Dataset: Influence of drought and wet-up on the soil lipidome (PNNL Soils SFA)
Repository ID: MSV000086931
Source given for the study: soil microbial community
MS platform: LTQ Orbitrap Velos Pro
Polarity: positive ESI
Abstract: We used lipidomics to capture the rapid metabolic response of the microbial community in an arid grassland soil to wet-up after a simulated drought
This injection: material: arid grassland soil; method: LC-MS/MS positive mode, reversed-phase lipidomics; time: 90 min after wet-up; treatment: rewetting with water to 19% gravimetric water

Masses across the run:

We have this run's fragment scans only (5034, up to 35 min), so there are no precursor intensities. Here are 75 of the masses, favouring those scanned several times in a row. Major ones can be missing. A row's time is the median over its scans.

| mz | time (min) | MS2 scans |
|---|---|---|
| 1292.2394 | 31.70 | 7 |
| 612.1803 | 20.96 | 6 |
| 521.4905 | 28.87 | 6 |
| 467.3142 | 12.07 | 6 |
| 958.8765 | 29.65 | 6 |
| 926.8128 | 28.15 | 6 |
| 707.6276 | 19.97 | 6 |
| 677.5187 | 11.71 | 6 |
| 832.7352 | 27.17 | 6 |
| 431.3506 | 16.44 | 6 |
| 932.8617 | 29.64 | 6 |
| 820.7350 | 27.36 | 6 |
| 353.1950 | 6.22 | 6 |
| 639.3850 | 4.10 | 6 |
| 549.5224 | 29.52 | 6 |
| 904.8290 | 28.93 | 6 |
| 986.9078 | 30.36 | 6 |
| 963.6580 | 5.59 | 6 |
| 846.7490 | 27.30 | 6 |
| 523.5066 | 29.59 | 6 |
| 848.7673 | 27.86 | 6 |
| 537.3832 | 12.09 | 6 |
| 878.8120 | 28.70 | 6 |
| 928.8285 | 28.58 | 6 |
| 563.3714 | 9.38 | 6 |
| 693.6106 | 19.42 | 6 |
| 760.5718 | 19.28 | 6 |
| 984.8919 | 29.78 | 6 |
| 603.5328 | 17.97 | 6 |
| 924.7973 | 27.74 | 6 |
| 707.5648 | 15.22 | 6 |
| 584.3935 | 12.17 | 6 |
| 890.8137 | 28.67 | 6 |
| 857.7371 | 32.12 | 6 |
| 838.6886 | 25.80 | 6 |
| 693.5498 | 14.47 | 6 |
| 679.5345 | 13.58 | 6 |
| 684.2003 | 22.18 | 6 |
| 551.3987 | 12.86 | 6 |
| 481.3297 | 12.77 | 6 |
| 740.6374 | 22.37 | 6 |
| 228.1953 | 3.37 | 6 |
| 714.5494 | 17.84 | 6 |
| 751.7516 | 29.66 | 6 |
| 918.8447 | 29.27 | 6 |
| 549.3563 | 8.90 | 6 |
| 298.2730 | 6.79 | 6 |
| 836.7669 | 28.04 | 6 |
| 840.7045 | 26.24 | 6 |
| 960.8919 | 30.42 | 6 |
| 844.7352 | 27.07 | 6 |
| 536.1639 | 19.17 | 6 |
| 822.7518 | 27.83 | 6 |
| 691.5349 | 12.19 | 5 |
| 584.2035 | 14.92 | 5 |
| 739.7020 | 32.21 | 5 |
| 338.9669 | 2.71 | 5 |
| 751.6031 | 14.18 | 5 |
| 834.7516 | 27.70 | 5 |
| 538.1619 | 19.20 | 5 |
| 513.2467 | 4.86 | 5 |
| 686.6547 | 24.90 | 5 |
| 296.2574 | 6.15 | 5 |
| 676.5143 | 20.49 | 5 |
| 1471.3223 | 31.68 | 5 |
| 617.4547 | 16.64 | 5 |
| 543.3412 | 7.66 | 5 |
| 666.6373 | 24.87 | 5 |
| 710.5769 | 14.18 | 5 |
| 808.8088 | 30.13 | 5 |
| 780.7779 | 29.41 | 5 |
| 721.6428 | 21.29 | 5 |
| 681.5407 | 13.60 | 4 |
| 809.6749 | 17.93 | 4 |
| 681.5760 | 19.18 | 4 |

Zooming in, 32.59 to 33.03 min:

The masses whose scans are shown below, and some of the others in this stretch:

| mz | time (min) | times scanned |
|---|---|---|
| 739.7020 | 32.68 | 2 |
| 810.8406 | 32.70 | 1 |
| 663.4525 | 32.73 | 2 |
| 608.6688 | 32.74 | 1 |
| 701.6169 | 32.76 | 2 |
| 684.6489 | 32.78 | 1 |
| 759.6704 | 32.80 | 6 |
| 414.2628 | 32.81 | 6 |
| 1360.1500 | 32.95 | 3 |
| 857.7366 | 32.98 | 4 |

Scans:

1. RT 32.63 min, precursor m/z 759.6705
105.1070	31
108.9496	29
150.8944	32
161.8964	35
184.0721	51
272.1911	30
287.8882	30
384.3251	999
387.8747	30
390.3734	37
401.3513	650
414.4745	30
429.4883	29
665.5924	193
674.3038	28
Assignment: Ranked ion formulas (unconfirmed): C44H92N2O5P+ 0.20.

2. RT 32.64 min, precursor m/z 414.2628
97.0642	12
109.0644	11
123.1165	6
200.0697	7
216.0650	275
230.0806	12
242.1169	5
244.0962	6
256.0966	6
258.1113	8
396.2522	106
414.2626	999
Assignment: Ion C25H36NO4+, likely [M+H]+ of C25H35NO4; structure open.
Chance of each structure for C25H35NO4 [M+H]+:
- CCC(C)CC(C)CCC1CCCC(c2c(O)c(-c3ccc(O)cc3)c[nH]c2=O)O1: 0.21
- CCC(C)CC(C)CCC1CCCC(c2c(O)c(-c3ccccc3)cn(O)c2=O)O1 (in silico): 0.04
- not listed: 0.75
Peaks:
- m/z 414.2626 precursor
- m/z 396.2522 C25H34NO3+ loss of H2O
- m/z 230.0806 C13H12NO3+
- m/z 216.0650 C12H10NO3+
- m/z 109.0644 C7H9O+
- m/z 97.0642 C6H9O+

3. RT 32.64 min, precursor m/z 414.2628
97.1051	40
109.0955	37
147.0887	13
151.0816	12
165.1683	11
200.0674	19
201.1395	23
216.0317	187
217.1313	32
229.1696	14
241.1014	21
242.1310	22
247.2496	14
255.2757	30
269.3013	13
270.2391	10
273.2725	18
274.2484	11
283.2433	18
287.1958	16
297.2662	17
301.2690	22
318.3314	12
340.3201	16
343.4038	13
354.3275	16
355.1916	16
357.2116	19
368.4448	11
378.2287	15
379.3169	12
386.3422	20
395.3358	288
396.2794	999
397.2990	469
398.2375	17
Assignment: Composition C25H36NO4+; not identified further. This scan alone may not settle the call. Some main peaks are unassigned, so the spectrum may be mixed.

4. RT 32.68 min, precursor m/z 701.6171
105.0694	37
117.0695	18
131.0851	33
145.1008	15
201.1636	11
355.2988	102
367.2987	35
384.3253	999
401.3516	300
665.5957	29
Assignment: [M+H]+ of C44H80N2O4; a weak lead is CCCCCCC(O)CCCCCCCCCCC(=O)NCc1cccc(CNC(=O)CCCCCCCCCCC(O)CCCCCC)c1 or something close to it.
Peaks:
- m/z 401.3516 C26H45N2O+
- m/z 384.3253 C26H42NO+
- m/z 355.2988 C25H39O+

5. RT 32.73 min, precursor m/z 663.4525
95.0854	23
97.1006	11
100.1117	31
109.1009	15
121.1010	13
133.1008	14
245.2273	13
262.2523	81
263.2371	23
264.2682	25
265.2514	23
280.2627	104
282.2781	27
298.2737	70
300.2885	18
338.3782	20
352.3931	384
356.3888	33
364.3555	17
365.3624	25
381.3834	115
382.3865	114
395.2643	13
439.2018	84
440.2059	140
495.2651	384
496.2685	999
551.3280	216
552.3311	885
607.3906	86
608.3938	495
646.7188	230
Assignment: Composition C42H64O4P+; not identified further.

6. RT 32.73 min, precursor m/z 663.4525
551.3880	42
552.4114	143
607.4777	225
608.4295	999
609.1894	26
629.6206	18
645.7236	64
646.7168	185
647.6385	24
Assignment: Composition C42H64O4P+; not identified further. This scan alone may not settle the call.

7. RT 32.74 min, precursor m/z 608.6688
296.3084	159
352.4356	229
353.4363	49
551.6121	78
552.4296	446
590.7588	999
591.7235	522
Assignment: Reads as inorganic or metal-containing ion. This scan alone may not settle the call.

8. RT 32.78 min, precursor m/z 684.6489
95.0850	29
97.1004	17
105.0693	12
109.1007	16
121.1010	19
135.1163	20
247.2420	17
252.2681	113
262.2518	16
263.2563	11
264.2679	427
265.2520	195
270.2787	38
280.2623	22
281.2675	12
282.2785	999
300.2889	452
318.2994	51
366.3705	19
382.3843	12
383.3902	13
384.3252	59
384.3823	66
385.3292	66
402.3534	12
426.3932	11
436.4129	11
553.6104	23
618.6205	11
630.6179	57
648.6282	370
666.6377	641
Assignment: Ion C42H86NO5+, likely [M+H]+ of C42H85NO5; structure open.
Peaks:
- m/z 666.6377 C42H84NO4+ loss of H2O
- m/z 648.6282 C42H82NO3+ loss of 2 H2O
- m/z 630.6179 C42H80NO2+ loss of 3 H2O
- m/z 385.3292 C23H45O4+
- m/z 384.3823 C24H50NO2+
- m/z 318.2994 C18H40NO3+
- m/z 300.2889 C18H38NO2+
- m/z 282.2785 C18H36NO+
- m/z 265.2520 C18H33O+
- m/z 264.2679 C18H34N+
- m/z 252.2681 C17H34N+

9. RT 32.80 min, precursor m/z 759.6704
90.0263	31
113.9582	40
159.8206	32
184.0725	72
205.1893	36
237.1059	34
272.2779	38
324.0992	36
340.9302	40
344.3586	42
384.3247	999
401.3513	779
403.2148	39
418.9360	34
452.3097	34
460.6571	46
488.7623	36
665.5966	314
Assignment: Ranked ion formulas (unconfirmed): C44H92N2O5P+ 0.18.

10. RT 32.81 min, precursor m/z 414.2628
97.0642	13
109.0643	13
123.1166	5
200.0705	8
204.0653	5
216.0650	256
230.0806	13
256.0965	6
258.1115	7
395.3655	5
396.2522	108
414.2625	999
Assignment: Ion C25H36NO4+, likely [M+H]+ of C25H35NO4; structure open.
Chance of each structure for C25H35NO4 [M+H]+:
- CCC(C)CC(C)CCC1CCCC(c2c(O)c(-c3ccc(O)cc3)c[nH]c2=O)O1: 0.21
- CCC(C)CC(C)CCC1CCCC(c2c(O)c(-c3ccccc3)cn(O)c2=O)O1 (in silico): 0.04
- not listed: 0.75
Peaks:
- m/z 414.2625 precursor
- m/z 396.2522 C25H34NO3+ loss of H2O
- m/z 230.0806 C13H12NO3+
- m/z 216.0650 C12H10NO3+
- m/z 109.0643 C7H9O+
- m/z 97.0642 C6H9O+

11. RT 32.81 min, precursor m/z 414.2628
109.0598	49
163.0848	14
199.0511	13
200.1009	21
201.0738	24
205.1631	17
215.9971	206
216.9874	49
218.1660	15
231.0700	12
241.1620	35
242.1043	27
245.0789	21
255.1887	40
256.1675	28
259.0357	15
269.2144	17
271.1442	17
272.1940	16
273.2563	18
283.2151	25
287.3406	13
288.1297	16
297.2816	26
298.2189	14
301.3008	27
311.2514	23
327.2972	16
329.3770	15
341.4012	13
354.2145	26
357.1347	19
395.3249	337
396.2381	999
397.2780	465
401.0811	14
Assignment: Composition C25H36NO4+; not identified further. This scan alone may not settle the call. Some main peaks are unassigned, so the spectrum may be mixed.

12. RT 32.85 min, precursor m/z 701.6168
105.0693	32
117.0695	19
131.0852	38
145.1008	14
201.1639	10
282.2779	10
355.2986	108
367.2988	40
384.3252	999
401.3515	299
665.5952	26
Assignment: [M+H]+ of C44H80N2O4; a weak lead is CCCCCCC(O)CCCCCCCCCCC(=O)NCc1cccc(CNC(=O)CCCCCCCCCCC(O)CCCCCC)c1 or something close to it.
Peaks:
- m/z 401.3515 C26H45N2O+
- m/z 384.3252 C26H42NO+
- m/z 367.2988 C26H39O+
- m/z 355.2986 C25H39O+

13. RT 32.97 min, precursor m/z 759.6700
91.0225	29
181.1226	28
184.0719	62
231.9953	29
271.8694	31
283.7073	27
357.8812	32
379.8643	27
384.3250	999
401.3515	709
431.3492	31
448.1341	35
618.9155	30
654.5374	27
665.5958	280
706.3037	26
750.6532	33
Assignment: Ranked ion formulas (unconfirmed): C44H92N2O5P+ 0.11.

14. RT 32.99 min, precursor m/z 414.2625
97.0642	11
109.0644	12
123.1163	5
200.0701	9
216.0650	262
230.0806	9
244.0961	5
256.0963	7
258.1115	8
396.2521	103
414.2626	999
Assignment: Ion C25H36NO4+, likely [M+H]+ of C25H35NO4; structure open.
Chance of each structure for C25H35NO4 [M+H]+:
- CCC(C)CC(C)CCC1CCCC(c2c(O)c(-c3ccc(O)cc3)c[nH]c2=O)O1: 0.21
- CCC(C)CC(C)CCC1CCCC(c2c(O)c(-c3ccccc3)cn(O)c2=O)O1 (in silico): 0.04
- not listed: 0.75
Peaks:
- m/z 414.2626 precursor
- m/z 396.2521 C25H34NO3+ loss of H2O
- m/z 216.0650 C12H10NO3+
- m/z 109.0644 C7H9O+
- m/z 97.0642 C6H9O+

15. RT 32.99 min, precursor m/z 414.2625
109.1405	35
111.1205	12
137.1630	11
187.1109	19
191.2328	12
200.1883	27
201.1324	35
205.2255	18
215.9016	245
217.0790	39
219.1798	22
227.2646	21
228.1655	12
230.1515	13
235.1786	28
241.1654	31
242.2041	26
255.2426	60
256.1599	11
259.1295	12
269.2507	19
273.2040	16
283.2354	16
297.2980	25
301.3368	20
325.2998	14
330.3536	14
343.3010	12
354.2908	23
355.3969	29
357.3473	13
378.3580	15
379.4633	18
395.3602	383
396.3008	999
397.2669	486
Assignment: Composition C25H36NO4+; not identified further. This scan alone may not settle the call. Some main peaks are unassigned, so the spectrum may be mixed.

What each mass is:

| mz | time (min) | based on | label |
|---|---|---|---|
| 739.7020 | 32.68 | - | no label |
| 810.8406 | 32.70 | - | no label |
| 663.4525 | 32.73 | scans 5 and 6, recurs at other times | probably C42H64O4P+ (perhaps background, or a peak's tail) |
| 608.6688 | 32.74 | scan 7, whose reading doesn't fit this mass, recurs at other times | no label (perhaps background, or a peak's tail) |
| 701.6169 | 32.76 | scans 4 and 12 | tentatively CCCCCCC(O)CCCCCCCCCCC(=O)NCc1cccc(CNC(=O)CCCCCCCCCCC(O)CCCCCC)c1 or an isomer, C44H80N2O4 [M+H]+, usually a lab contaminant |
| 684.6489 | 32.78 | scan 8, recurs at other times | probably C42H85NO5 [M+H]+ (perhaps background, or a peak's tail) |
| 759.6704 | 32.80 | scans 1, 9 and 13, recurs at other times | no label (perhaps background, or a peak's tail) |
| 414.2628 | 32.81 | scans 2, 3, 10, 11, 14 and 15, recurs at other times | probably C25H35NO4 [M+H]+ (perhaps background, or a peak's tail) |
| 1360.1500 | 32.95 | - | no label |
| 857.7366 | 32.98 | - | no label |